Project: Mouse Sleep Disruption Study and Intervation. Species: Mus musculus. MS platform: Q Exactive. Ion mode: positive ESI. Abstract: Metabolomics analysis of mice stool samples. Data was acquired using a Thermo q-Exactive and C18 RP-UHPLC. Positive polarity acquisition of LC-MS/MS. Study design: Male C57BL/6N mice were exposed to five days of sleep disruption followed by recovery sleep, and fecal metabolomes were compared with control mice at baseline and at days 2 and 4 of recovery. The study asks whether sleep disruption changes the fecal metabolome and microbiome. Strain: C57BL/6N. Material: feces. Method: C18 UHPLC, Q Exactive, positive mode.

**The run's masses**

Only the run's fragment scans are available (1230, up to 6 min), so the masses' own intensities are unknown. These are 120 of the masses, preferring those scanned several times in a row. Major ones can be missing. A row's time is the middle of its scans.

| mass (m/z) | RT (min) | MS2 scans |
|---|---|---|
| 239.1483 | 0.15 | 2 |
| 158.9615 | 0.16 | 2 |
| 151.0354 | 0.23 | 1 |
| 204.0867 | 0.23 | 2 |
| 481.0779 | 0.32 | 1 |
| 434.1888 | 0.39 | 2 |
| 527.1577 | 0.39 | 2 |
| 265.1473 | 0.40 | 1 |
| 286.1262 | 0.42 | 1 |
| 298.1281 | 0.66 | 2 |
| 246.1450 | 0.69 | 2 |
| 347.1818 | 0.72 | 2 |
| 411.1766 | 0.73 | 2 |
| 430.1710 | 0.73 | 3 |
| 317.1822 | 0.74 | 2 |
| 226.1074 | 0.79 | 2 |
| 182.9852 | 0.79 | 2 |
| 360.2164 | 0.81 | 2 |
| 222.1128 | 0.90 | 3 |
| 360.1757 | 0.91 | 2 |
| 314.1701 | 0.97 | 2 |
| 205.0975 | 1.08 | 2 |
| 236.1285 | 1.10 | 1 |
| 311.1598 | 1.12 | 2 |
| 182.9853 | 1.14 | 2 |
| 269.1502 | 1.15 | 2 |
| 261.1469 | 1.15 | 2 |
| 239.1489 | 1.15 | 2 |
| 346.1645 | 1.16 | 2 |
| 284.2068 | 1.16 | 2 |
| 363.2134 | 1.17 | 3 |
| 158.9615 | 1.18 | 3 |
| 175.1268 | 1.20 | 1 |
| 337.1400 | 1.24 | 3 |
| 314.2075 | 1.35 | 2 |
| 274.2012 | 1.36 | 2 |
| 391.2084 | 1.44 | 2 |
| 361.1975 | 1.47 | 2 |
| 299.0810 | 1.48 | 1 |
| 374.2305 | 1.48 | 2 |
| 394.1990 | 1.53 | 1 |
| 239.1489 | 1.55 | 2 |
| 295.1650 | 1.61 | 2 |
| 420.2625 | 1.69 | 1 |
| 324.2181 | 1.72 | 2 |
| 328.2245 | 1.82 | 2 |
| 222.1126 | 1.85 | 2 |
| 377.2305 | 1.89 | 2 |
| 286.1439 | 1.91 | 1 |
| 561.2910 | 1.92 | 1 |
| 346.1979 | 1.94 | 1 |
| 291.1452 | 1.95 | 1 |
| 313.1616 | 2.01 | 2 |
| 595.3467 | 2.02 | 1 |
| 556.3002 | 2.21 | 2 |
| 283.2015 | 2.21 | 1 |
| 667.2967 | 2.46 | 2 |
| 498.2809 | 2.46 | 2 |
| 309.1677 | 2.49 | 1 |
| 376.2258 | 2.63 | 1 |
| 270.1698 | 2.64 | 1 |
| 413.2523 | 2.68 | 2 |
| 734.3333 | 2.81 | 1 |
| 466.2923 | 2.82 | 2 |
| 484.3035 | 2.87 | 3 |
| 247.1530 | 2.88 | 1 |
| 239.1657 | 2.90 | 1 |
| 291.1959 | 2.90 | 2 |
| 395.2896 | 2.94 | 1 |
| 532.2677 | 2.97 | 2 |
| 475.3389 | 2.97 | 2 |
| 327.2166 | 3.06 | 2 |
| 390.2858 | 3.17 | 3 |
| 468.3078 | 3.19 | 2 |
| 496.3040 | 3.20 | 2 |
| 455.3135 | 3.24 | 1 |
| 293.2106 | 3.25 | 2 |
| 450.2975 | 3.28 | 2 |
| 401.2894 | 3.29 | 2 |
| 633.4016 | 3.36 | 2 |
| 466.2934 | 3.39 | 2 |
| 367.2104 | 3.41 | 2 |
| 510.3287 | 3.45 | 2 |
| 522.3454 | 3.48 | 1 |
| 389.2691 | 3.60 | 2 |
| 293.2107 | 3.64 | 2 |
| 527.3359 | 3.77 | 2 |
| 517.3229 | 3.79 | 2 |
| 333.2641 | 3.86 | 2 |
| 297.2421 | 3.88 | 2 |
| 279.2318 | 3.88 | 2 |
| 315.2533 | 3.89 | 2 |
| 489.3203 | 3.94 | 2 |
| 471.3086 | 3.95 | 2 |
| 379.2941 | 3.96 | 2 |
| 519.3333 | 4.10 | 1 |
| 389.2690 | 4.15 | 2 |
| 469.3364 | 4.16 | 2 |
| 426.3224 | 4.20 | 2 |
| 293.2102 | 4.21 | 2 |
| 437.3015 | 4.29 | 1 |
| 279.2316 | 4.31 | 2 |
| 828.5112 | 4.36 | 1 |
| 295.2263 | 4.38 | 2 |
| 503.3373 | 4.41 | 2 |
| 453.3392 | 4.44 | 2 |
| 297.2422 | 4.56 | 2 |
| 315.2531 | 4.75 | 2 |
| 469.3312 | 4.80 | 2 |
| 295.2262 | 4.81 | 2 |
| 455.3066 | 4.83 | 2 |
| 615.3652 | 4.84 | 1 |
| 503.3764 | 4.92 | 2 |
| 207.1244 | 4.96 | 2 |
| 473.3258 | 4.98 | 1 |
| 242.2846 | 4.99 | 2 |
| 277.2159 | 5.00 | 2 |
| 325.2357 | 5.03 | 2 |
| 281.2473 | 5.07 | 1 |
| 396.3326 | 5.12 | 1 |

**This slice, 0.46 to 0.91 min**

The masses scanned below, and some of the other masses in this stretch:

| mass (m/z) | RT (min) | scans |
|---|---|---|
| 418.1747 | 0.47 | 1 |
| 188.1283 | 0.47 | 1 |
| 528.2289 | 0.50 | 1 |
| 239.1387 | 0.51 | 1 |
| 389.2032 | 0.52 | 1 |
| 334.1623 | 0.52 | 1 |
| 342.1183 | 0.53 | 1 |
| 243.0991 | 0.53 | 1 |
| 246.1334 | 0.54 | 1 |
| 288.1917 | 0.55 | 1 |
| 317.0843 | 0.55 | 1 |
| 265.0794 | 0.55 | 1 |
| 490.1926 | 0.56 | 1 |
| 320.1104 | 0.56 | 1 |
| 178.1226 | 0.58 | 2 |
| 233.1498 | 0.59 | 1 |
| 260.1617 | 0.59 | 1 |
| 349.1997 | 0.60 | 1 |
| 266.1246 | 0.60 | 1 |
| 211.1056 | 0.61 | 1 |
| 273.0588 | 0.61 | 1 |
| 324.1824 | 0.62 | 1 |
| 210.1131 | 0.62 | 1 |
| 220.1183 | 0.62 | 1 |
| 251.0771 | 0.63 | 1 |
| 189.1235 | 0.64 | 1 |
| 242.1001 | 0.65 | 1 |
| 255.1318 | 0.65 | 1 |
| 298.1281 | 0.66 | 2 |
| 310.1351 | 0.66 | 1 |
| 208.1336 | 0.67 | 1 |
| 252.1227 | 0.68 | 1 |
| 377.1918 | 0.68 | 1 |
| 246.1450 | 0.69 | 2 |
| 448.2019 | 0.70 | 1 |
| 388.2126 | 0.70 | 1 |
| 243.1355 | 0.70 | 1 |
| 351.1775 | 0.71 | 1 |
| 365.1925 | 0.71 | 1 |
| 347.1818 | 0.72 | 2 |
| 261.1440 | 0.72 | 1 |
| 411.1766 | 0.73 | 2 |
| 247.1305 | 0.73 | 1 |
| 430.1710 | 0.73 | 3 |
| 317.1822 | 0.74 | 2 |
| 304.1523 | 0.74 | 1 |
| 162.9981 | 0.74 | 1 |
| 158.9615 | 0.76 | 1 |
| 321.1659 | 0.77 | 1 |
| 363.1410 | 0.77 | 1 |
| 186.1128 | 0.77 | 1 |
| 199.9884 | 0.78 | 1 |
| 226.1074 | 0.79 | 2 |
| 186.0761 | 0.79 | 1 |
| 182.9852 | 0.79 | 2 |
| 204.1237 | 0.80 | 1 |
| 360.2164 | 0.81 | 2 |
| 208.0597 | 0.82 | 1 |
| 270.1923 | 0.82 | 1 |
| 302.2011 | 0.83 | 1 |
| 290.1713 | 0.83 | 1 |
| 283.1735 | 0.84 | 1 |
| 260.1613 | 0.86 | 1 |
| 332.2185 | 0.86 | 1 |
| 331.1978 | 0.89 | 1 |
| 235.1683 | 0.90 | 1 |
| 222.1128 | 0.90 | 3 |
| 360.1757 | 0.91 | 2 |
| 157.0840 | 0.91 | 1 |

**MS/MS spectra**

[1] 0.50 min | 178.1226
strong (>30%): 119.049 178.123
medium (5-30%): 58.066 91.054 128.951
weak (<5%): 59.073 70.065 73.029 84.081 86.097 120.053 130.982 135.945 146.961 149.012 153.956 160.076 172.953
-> Likely trimethyl(phenacyl)azanium, C[N+](C)(C)CC(=O)c1ccccc1 (C11H16NO, [M]+). (p = 0.75).
Assigned peaks: m/z 58.066 C3H8N+ dimethyliminium | m/z 70.065 C4H8N+ (C7H8O lost) | m/z 84.081 C5H10N+ (C6H6O lost) | m/z 86.097 C5H12N+ (C6H4O lost) | m/z 91.054 C7H7+ (C4H9NO lost) | m/z 119.049 C8H7O+ (C3H9N lost) | m/z 178.123 C11H16NO+ precursor
Chance of each structure for C11H16NO [M]+: trimethyl(phenacyl)azanium, C[N+](C)(C)CC(=O)c1ccccc1 0.75 | something else 0.25

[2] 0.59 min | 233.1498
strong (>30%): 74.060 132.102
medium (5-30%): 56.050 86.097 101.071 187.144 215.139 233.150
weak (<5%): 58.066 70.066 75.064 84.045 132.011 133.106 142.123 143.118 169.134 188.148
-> C10H21N2O4+; most likely C10H20N2O4 as [M+H]+. No structure assigned. (p = 0.99). Class: Carboxylic acids and derivatives.
Assigned peaks: m/z 56.050 C3H6N+ (C7H15NO4 lost) | m/z 74.060 C3H8NO+ (C7H13NO3 lost) | m/z 86.097 C5H12N+ (C5H9NO4 lost) | m/z 101.071 C4H9N2O+ (C6H12O3 lost) | m/z 132.102 C6H14NO2+ (C4H7NO2 lost) | m/z 187.144 C9H19N2O2+ (CH2O2 lost) | m/z 215.139 C10H19N2O3+ (H2O lost) | m/z 233.150 C10H21N2O4+ precursor

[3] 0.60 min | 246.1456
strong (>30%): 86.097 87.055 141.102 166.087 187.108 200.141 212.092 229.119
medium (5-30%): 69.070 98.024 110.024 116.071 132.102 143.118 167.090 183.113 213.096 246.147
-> C10H20N3O4+; most likely C10H19N3O4 as [M+H]+. No structure assigned. (p = 0.97).
Assigned peaks: m/z 69.070 C5H9+ (C5H11N3O4 lost) | m/z 86.097 C5H12N+ (C5H8N2O4 lost) | m/z 87.055 C3H7N2O+ (C7H13NO3 lost) | m/z 98.024 C4H4NO2+ (C6H16N2O2 lost) | m/z 110.024 C5H4NO2+ | m/z 116.071 C5H10NO2+ (C5H10N2O2 lost) | m/z 132.102 C6H14NO2+ (C4H6N2O2 lost) | m/z 141.102 C7H13N2O+ (C3H7NO3 lost) | m/z 143.118 C7H15N2O+ (C3H5NO3 lost) | m/z 166.087 C9H12NO2+ | m/z 183.113 C9H15N2O2+ (CH5NO2 lost) | m/z 187.108 C8H15N2O3+ (C2H5NO lost) | m/z 200.141 C9H18N3O2+ (CH2O2 lost) | m/z 229.119 C10H17N2O4+ (NH3 lost) | m/z 246.147 C10H20N3O4+ precursor
Chance of each structure for C10H19N3O4 [M+H]+: Asparaginyl-Isoleucine, CCC(C)C(NC(=O)C(N)CC(N)=O)C(=O)O 0.18 | Asn-Leu, CC(C)CC(NC(=O)C(N)CC(N)=O)C(=O)O 0.04 | something else 0.78

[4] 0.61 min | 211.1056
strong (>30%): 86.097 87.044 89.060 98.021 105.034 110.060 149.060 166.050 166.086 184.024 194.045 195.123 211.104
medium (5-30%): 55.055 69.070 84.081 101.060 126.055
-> By mass alone: 89.060 C4H9O2+, 87.044 C4H7O2+, 86.097 C5H12N+, 84.081 C5H10N+, 69.070 C5H9+, 55.055 C4H7+. Possible markers: 89.060 (polyethylene glycol unit), 86.097 (leucine or isoleucine immonium), 84.081 (lysine or pipecolate immonium).

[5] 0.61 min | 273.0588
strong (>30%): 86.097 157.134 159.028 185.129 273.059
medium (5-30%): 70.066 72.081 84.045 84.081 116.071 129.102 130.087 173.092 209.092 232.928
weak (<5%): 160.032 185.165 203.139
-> Ion formula probably C10H10N4NaO4+. Much of the strong signal is not assigned to this ion.

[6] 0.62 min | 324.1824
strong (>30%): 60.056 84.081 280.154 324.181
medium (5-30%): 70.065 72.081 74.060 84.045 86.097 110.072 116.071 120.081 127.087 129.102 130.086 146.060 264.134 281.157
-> By mass alone: 120.081 C8H10N+, 116.071 C5H10NO2+, 86.097 C5H12N+, 84.081 C5H10N+, 84.045 C4H6NO+, 74.060 C3H8NO+, 72.081 C4H10N+, 70.065 C4H8N+. Possible markers: 120.081 (phenylalanine immonium), 86.097 (leucine or isoleucine immonium), 84.081 (lysine or pipecolate immonium). Candidate ion formulas, none certain: C17H26NO5+, score 0.10.

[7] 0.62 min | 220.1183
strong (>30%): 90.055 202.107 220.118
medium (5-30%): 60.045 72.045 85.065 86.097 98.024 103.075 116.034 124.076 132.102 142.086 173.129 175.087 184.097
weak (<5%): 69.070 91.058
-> Level 2: pantothenic acid | C9H17NO5 | [M+H]+ | CC(C)(CO)C(O)C(=O)NCCC(=O)O.
Assigned peaks: m/z 69.070 C5H9+ (C4H9NO5 lost) | m/z 72.045 C3H6NO+ (C6H12O4 lost) | m/z 85.065 C5H9O+ (C4H9NO4 lost) | m/z 86.097 C5H12N+ (C4H6O5 lost) | m/z 90.055 C3H8NO2+ (C6H10O3 lost) | m/z 98.024 C4H4NO2+ | m/z 103.075 C5H11O2+ (C4H7NO3 lost) | m/z 116.034 C4H6NO3+ (C5H12O2 lost) | m/z 124.076 C7H10NO+ | m/z 142.086 C7H12NO2+ (C2H6O3 lost) | m/z 184.097 C9H14NO3+ (2 H2O lost) | m/z 202.107 C9H16NO4+ (H2O lost) | m/z 220.118 C9H18NO5+ precursor

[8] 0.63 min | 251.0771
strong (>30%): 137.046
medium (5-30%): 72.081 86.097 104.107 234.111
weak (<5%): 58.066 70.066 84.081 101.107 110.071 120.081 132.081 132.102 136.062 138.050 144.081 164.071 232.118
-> Ion formula C10H11N4O4+; adduct and structure open. (p = 0.91). Class: Imidazopyrimidines.
Assigned peaks: m/z 132.081 C9H10N+ (CHN3O4 lost) | m/z 137.046 C5H5N4O+ (C5H6O3 lost)

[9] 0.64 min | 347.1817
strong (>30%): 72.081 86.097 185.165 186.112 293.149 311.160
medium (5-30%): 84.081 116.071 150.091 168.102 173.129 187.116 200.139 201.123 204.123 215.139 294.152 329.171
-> C15H27N2O7+; most likely C15H26N2O7 as [M+H]+. No structure assigned. (p = 0.74). Class: Carboxylic acids and derivatives.
Assigned peaks: m/z 72.081 C4H10N+ | m/z 84.081 C5H10N+ | m/z 86.097 C5H12N+ | m/z 116.071 C5H10NO2+ | m/z 150.091 C9H12NO+ (C6H15NO6 lost) | m/z 168.102 C9H14NO2+ (C6H13NO5 lost) | m/z 173.129 C8H17N2O2+ (C7H10O5 lost) | m/z 185.165 C10H21N2O+ (C5H6O6 lost) | m/z 186.112 C9H16NO3+ (C6H11NO4 lost) | m/z 201.123 C9H17N2O3+ (C6H10O4 lost) | m/z 204.123 C9H18NO4+ (C6H9NO3 lost) | m/z 215.139 C10H19N2O3+ (C5H8O4 lost) | m/z 293.149 C15H21N2O4+ (3 H2O lost) | m/z 311.160 C15H23N2O5+ (2 H2O lost) | m/z 329.171 C15H25N2O6+ (H2O lost)

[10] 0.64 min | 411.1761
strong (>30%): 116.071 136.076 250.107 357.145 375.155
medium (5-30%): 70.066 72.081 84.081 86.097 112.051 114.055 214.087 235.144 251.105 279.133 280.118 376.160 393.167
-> C19H27N2O8+; most likely C19H26N2O8 as [M+H]+. No structure assigned. (p = 0.73).
Assigned peaks: m/z 70.066 C4H8N+ | m/z 72.081 C4H10N+ | m/z 84.081 C5H10N+ | m/z 86.097 C5H12N+ | m/z 114.055 C5H8NO2+ | m/z 116.071 C5H10NO2+ | m/z 136.076 C8H10NO+ | m/z 214.087 C13H12NO2+ (C6H15NO6 lost) | m/z 235.144 C13H19N2O2+ (C6H8O6 lost) | m/z 250.107 C13H16NO4+ (C6H11NO4 lost) | m/z 279.133 C14H19N2O4+ (C5H8O4 lost) | m/z 280.118 C14H18NO5+ (C5H9NO3 lost) | m/z 357.145 C19H21N2O5+ (3 H2O lost) | m/z 375.155 C19H23N2O6+ (2 H2O lost) | m/z 393.167 C19H25N2O7+ (H2O lost)
Chance of each structure for C19H26N2O8 [M+H]+: O=C(O)C1CCCN1C(=O)C(Cc1ccc(O)cc1)NCC1(O)OCC(O)C1O (in silico) 0.17 | something else 0.83

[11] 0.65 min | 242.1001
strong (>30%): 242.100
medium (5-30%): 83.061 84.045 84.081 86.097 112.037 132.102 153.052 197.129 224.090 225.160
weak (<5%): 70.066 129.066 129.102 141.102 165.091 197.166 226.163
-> Elutes with scan 7, and the two masses fit one molecule, C9H17NO5, as [M+H]+ there and [M+Na]+ here. Likely pantothenic acid, CC(C)(CO)C(O)C(=O)NCCC(=O)O (C9H17NO5, [M+Na]+). (p = 0.72).
Assigned peaks: m/z 70.066 C4H8N+ (C5H9NaO5 lost) | m/z 84.045 C4H6NO+ (C5H11NaO4 lost) | m/z 84.081 C5H10N+ (C4H7NaO5 lost) | m/z 86.097 C5H12N+ (C4H5NaO5 lost) | m/z 112.037 C3H7NNaO2+ (C6H10O3 lost) | m/z 132.102 C6H14NO2+ (C3H3NaO3 lost) | m/z 153.052 C6H10NaO3+ (C3H7NO2 lost) | m/z 224.090 C9H15NNaO4+ (H2O lost) | m/z 242.100 C9H17NNaO5+ precursor
Chance of each structure for C9H17NO5 [M+Na]+: pantothenic acid, CC(C)(CO)C(O)C(=O)NCCC(=O)O 0.72 | something else 0.28

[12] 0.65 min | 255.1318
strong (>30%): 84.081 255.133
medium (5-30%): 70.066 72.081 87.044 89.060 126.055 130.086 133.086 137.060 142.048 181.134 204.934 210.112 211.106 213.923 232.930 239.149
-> Appears at about the same time as scan 2, and the two masses fit one molecule, C10H20N2O4, as [M+H]+ there and [M+Na]+ here. That would make the ion C10H20N2NaO4+.
Assigned peaks: m/z 70.066 C4H8N+ (C6H12NNaO4 lost) | m/z 72.081 C4H10N+ (C6H10NNaO4 lost) | m/z 84.081 C5H10N+ (C5H10NNaO4 lost) | m/z 87.044 C4H7O2+ (C6H13N2NaO2 lost) | m/z 89.060 C4H9O2+ (C6H11N2NaO2 lost) | m/z 126.055 C6H8NO2+ | m/z 130.086 C6H12NO2+ (C4H8NNaO2 lost) | m/z 133.086 C6H13O3+ (C4H7N2NaO lost) | m/z 137.060 C8H9O2+ | m/z 142.048 C4H9NNaO3+ (C6H11NO lost) | m/z 181.134 C10H17N2O+ | m/z 211.106 C8H16N2NaO3+ (C2H4O lost) | m/z 255.133 C10H20N2NaO4+ precursor

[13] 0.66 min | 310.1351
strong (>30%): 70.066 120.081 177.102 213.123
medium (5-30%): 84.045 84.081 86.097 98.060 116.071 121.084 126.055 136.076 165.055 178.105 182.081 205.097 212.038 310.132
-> By mass alone: 120.081 C8H10N+, 86.097 C5H12N+, 84.081 C5H10N+, 84.045 C4H6NO+, 70.066 C4H8N+. Possible markers: 120.081 (phenylalanine immonium), 86.097 (leucine or isoleucine immonium), 84.081 (lysine or pipecolate immonium).

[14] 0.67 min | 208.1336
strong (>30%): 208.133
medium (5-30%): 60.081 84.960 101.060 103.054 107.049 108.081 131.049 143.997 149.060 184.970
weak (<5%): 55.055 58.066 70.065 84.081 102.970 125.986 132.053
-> Likely Phenylalanine betaine, C[N+](C)(C)C(Cc1ccccc1)C(=O)[O-] (C12H18NO2, [M]+). (p = 0.75).
Assigned peaks: m/z 55.055 C4H7+ (C8H11NO2 lost) | m/z 58.066 C3H8N+ (C9H10O2 lost) | m/z 60.081 C3H10N+ protonated trimethylamine | m/z 70.065 C4H8N+ (C8H10O2 lost) | m/z 84.081 C5H10N+ (C7H8O2 lost) | m/z 101.060 C5H9O2+ (C7H9N lost) | m/z 103.054 C8H7+ (C4H11NO2 lost) | m/z 107.049 C7H7O+ (C5H11NO lost) | m/z 108.081 C7H10N+ (C5H8O2 lost) | m/z 131.049 C9H7O+ | m/z 149.060 C9H9O2+ (C3H9N lost) | m/z 208.133 C12H18NO2+ precursor
Chance of each structure for C12H17NO2 [M]+: Phenylalanine betaine, C[N+](C)(C)C(Cc1ccccc1)C(=O)[O-] 0.75 | something else 0.25

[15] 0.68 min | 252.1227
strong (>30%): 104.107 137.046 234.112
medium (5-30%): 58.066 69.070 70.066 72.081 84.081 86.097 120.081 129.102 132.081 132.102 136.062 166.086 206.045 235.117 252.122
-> Ion formula probably C13H18NO4+. This spectrum alone may not be enough to confirm it. (p = 0.79).
Assigned peaks: m/z 58.066 C3H8N+ (C10H10O4 lost) | m/z 69.070 C5H9+ (C8H9NO4 lost) | m/z 70.066 C4H8N+ (C9H10O4 lost) | m/z 72.081 C4H10N+ (C9H8O4 lost) | m/z 84.081 C5H10N+ (C8H8O4 lost) | m/z 86.097 C5H12N+ (C8H6O4 lost) | m/z 104.107 C5H14NO+ (C8H4O3 lost) | m/z 120.081 C8H10N+ (C5H8O4 lost) | m/z 132.081 C9H10N+ (C4H8O4 lost) | m/z 132.102 C6H14NO2+ (C7H4O2 lost) | m/z 166.086 C9H12NO2+ (C4H6O2 lost) | m/z 234.112 C13H16NO3+ (H2O lost) | m/z 252.122 C13H18NO4+ precursor

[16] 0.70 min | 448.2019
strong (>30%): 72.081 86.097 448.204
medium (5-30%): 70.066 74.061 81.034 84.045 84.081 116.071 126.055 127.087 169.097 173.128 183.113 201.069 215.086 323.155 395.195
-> By mass alone: 116.071 C5H10NO2+, 86.097 C5H12N+, 84.081 C5H10N+, 84.045 C4H6NO+, 74.061 C3H8NO+, 72.081 C4H10N+, 70.066 C4H8N+. Possible markers: 86.097 (leucine or isoleucine immonium), 84.081 (lysine or pipecolate immonium), 84.045 (glutamate or glutamine fragment). Candidate ion formulas, none certain: C29H26N3O2+, score 0.17.

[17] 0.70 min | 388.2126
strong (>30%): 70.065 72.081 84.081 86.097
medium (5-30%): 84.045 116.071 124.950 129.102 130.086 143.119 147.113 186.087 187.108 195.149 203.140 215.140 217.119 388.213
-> Ion formula probably C22H30NO5+. This spectrum alone may not be enough to confirm it. (p = 0.53)

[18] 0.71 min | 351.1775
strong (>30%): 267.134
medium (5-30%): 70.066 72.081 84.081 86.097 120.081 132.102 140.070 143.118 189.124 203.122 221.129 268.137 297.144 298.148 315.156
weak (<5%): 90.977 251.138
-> C14H27N2O8+; most likely C14H26N2O8 as [M+H]+. No structure assigned. (p = 0.85). Class: Carboxylic acids and derivatives.
Assigned peaks: m/z 70.066 C4H8N+ | m/z 72.081 C4H10N+ | m/z 84.081 C5H10N+ | m/z 86.097 C5H12N+ | m/z 120.081 C8H10N+ | m/z 132.102 C6H14NO2+ | m/z 140.070 C7H10NO2+ | m/z 143.118 C7H15N2O+ | m/z 189.124 C8H17N2O3+ (C6H10O5 lost) | m/z 221.129 C12H17N2O2+ | m/z 251.138 C13H19N2O3+ | m/z 267.134 C13H19N2O4+ | m/z 297.144 C14H21N2O5+ (3 H2O lost) | m/z 315.156 C14H23N2O6+ (2 H2O lost)
Chance of each structure for C14H26N2O8 [M+H]+: CC(C)CC(NC(=O)CNCC(=O)C(O)C(O)C(O)CO)C(=O)O (in silico) 0.10 | CCC(C)C(NC(=O)CNCC(=O)C(O)C(O)C(O)CO)C(=O)O (in silico) 0.03 | something else 0.87

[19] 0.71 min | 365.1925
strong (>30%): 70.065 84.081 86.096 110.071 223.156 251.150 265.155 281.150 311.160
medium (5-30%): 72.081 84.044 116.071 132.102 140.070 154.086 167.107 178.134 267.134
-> Ion formula probably C15H29N2O8+. (p = 0.52).
Assigned peaks: m/z 70.065 C4H8N+ | m/z 72.081 C4H10N+ | m/z 84.044 C4H6NO+ | m/z 84.081 C5H10N+ | m/z 86.096 C5H12N+ | m/z 116.071 C5H10NO2+ | m/z 132.102 C6H14NO2+ | m/z 154.086 C8H12NO2+ | m/z 167.107 C10H15O2+ (C5H14N2O6 lost) | m/z 223.156 C13H21NO2+• | m/z 251.150 C11H23O6+ (C4H6N2O2 lost) | m/z 265.155 C14H21N2O3+ | m/z 267.134 C13H19N2O4+ | m/z 281.150 C14H21N2O4+ | m/z 311.160 C15H23N2O5+ (3 H2O lost)

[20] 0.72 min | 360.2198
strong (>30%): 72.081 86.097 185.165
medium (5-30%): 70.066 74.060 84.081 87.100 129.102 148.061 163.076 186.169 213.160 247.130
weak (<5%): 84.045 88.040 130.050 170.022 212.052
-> By mass alone: 86.097 C5H12N+, 84.081 C5H10N+, 74.060 C3H8NO+, 72.081 C4H10N+, 70.066 C4H8N+.

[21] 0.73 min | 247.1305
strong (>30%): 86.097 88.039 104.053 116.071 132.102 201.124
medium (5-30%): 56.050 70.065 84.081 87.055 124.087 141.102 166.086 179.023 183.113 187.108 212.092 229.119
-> [M+H]+ of C10H18N2O5; a weak lead is Asp-Ile, CCC(C)C(NC(=O)C(N)CC(=O)O)C(=O)O or something close to it. (p = 0.62).
Assigned peaks: m/z 56.050 C3H6N+ (C7H13NO5 lost) | m/z 70.065 C4H8N+ (C6H11NO5 lost) | m/z 84.081 C5H10N+ (C5H9NO5 lost) | m/z 86.097 C5H12N+ (C5H7NO5 lost) | m/z 87.055 C3H7N2O+ (C7H12O4 lost) | m/z 88.039 C3H6NO2+ (C7H13NO3 lost) | m/z 116.071 C5H10NO2+ (C5H9NO3 lost) | m/z 132.102 C6H14NO2+ (C4H5NO3 lost) | m/z 141.102 C7H13N2O+ (C3H6O4 lost) | m/z 166.086 C9H12NO2+ | m/z 183.113 C9H15N2O2+ (CH2O2 + H2O lost) | m/z 187.108 C8H15N2O3+ (C2H4O2 lost) | m/z 201.124 C9H17N2O3+ (CH2O2 lost) | m/z 212.092 C10H14NO4+ (H2O + NH3 lost) | m/z 229.119 C10H17N2O4+ (H2O lost)

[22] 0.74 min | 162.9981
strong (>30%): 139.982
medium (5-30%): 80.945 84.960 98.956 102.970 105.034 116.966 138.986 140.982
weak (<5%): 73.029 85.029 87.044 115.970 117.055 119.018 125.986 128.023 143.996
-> Reads as inorganic or metal-containing ion. (p = 0.80)

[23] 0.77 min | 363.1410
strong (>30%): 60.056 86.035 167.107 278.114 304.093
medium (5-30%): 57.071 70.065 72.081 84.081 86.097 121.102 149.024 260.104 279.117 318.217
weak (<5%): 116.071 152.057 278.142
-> By mass alone: 121.102 C9H13+, 86.097 C5H12N+, 84.081 C5H10N+, 72.081 C4H10N+, 70.065 C4H8N+, 57.071 C4H9+. Possible markers: 86.097 (leucine or isoleucine immonium).

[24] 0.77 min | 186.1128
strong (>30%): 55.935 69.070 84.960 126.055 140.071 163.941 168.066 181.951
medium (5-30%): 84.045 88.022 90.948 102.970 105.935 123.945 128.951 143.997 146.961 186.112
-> Ion formula probably C9H16NO3+. This scan alone may not settle the call. Much of the strong signal is not assigned to this ion.

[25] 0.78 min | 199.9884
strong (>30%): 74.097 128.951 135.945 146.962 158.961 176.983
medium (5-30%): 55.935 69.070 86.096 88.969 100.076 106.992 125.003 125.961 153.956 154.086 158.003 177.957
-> Reads as inorganic or metal-containing ion. (p = 0.80)

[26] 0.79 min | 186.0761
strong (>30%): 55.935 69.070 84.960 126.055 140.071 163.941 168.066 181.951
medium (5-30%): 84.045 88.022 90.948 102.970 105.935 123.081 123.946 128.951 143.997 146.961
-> C8H12NO4+; most likely C8H11NO4 as [M+H]+. No structure assigned. Much of the strong signal is not assigned to this ion.

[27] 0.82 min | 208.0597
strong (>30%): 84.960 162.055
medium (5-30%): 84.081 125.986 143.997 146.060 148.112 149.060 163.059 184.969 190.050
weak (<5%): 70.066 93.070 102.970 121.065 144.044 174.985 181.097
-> Likely calcium adduct ion: CaC4H14N3O4+. (p = 0.60)

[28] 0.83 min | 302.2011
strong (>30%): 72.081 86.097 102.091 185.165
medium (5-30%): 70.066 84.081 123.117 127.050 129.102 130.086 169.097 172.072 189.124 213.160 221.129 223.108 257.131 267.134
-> By mass alone: 123.117 C9H15+, 86.097 C5H12N+, 84.081 C5H10N+, 72.081 C4H10N+, 70.066 C4H8N+. Possible markers: 86.097 (leucine or isoleucine immonium), 84.081 (lysine or pipecolate immonium), 70.066 (proline immonium).

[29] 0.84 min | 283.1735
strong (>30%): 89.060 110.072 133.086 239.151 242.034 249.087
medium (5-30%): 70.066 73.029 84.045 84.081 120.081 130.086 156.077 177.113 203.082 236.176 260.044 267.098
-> By mass alone: 89.060 C4H9O2+, 84.081 C5H10N+, 84.045 C4H6NO+, 73.029 C3H5O2+, 70.066 C4H8N+. Possible markers: 89.060 (polyethylene glycol unit), 84.081 (lysine or pipecolate immonium).

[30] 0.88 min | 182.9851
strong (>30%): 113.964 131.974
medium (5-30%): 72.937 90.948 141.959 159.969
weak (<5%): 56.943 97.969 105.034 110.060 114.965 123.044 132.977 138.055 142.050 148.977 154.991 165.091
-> Reads as inorganic or metal-containing ion. (p = 0.80)

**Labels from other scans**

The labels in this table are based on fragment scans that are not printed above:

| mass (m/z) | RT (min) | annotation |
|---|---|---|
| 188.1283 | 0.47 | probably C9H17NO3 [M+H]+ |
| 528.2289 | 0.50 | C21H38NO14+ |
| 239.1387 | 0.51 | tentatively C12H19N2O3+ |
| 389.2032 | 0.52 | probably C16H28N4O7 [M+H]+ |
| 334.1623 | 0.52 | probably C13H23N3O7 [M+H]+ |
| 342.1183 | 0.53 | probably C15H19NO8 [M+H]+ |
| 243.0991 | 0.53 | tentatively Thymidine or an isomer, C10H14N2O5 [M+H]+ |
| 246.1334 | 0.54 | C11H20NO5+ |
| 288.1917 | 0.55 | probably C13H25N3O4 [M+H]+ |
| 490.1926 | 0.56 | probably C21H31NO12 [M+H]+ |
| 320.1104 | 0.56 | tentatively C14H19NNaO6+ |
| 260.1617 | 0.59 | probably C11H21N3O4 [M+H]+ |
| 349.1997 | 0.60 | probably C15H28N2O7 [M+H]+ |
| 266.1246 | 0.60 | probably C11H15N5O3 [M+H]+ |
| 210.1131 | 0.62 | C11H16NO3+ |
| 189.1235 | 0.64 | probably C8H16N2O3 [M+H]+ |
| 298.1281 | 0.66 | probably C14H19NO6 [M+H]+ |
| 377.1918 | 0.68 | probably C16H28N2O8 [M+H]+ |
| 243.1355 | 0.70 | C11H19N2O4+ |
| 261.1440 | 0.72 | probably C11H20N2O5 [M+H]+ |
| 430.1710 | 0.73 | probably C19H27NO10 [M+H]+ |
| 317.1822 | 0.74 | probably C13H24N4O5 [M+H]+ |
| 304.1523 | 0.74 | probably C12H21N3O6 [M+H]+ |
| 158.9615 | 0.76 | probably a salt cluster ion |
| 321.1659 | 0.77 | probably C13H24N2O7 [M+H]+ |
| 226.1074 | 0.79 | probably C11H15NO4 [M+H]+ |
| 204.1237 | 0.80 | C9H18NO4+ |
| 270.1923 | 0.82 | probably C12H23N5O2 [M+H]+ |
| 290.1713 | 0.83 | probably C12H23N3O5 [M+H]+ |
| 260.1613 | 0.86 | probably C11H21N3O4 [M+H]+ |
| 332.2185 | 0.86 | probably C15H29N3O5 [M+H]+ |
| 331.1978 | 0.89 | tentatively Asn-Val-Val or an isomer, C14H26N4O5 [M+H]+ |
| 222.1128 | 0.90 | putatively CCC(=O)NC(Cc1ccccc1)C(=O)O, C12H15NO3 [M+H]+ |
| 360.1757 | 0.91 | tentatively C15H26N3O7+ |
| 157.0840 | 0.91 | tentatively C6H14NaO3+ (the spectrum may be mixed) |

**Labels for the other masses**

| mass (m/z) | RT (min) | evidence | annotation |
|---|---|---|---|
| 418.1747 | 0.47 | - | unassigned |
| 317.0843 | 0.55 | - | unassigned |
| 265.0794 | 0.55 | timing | probably [M+Na]+ of the molecule that gives 243.0991 (tentatively Thymidine or an isomer) |
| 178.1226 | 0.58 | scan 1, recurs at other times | likely trimethyl(phenacyl)azanium, C11H16NO [M]+ (perhaps background, or a peak's tail) |
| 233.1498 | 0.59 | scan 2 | probably C10H20N2O4 [M+H]+ |
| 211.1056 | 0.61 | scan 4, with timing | probably [M+Na]+ of the molecule that gives 189.1235 (C8H16N2O3) |
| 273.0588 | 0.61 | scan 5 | tentatively C10H10N4NaO4+ (the spectrum may be mixed) |
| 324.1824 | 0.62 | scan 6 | unassigned |
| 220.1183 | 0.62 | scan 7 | putatively pantothenic acid, C9H17NO5 [M+H]+ |
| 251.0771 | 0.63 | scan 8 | C10H11N4O4+ |
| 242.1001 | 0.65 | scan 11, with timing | probably [M+Na]+ of the molecule that gives 220.1183 (putatively pantothenic acid) |
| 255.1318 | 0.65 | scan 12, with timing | probably [M+Na]+ of the molecule that gives 233.1498 (C10H20N2O4) |
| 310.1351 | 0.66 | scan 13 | unassigned |
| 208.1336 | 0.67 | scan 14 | likely Phenylalanine betaine, C12H18NO2 [M]+ |
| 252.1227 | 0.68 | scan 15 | tentatively C13H18NO4+ |
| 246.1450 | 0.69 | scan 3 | probably C10H19N3O4 [M+H]+ |
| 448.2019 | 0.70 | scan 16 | unassigned |
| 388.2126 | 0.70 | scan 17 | tentatively C22H30NO5+ |
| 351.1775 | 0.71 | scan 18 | probably C14H26N2O8 [M+H]+ |
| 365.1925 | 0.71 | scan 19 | tentatively C15H29N2O8+ |
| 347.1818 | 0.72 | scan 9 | probably C15H26N2O7 [M+H]+ |
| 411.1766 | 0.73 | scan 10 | probably C19H26N2O8 [M+H]+ |
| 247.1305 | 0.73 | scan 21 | tentatively Asp-Ile or an isomer, C10H18N2O5 [M+H]+ |
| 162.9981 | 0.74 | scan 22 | probably an inorganic or metal-containing ion |
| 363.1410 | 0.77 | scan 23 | unassigned |
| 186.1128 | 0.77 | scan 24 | tentatively C9H16NO3+ (the spectrum may be mixed) |
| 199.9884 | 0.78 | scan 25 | probably an inorganic or metal-containing ion |
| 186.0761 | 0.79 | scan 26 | probably C8H11NO4 [M+H]+ (the spectrum may be mixed) |
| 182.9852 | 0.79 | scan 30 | probably an inorganic or metal-containing ion |
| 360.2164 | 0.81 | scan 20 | unassigned |
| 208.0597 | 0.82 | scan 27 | probably a calcium adduct ion |
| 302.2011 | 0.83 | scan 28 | unassigned |
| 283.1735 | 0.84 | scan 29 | unassigned |
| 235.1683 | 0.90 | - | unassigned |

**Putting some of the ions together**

- At 0.53 min, 2 masses probably come from one molecule, tentatively Thymidine or an isomer (C10H14N2O5): 243.0991 [M+H]+ and 265.0794 [M+Na]+.
- At 0.59 min, 2 masses probably come from one molecule, C10H20N2O4: 233.1498 [M+H]+ and 255.1318 [M+Na]+.
- At 0.62 min, 2 masses probably come from one molecule, putatively pantothenic acid (C9H17NO5): 220.1183 [M+H]+ and 242.1001 [M+Na]+.
- At 0.64 min, 2 masses probably come from one molecule, C8H16N2O3: 189.1235 [M+H]+ and 211.1056 [M+Na]+.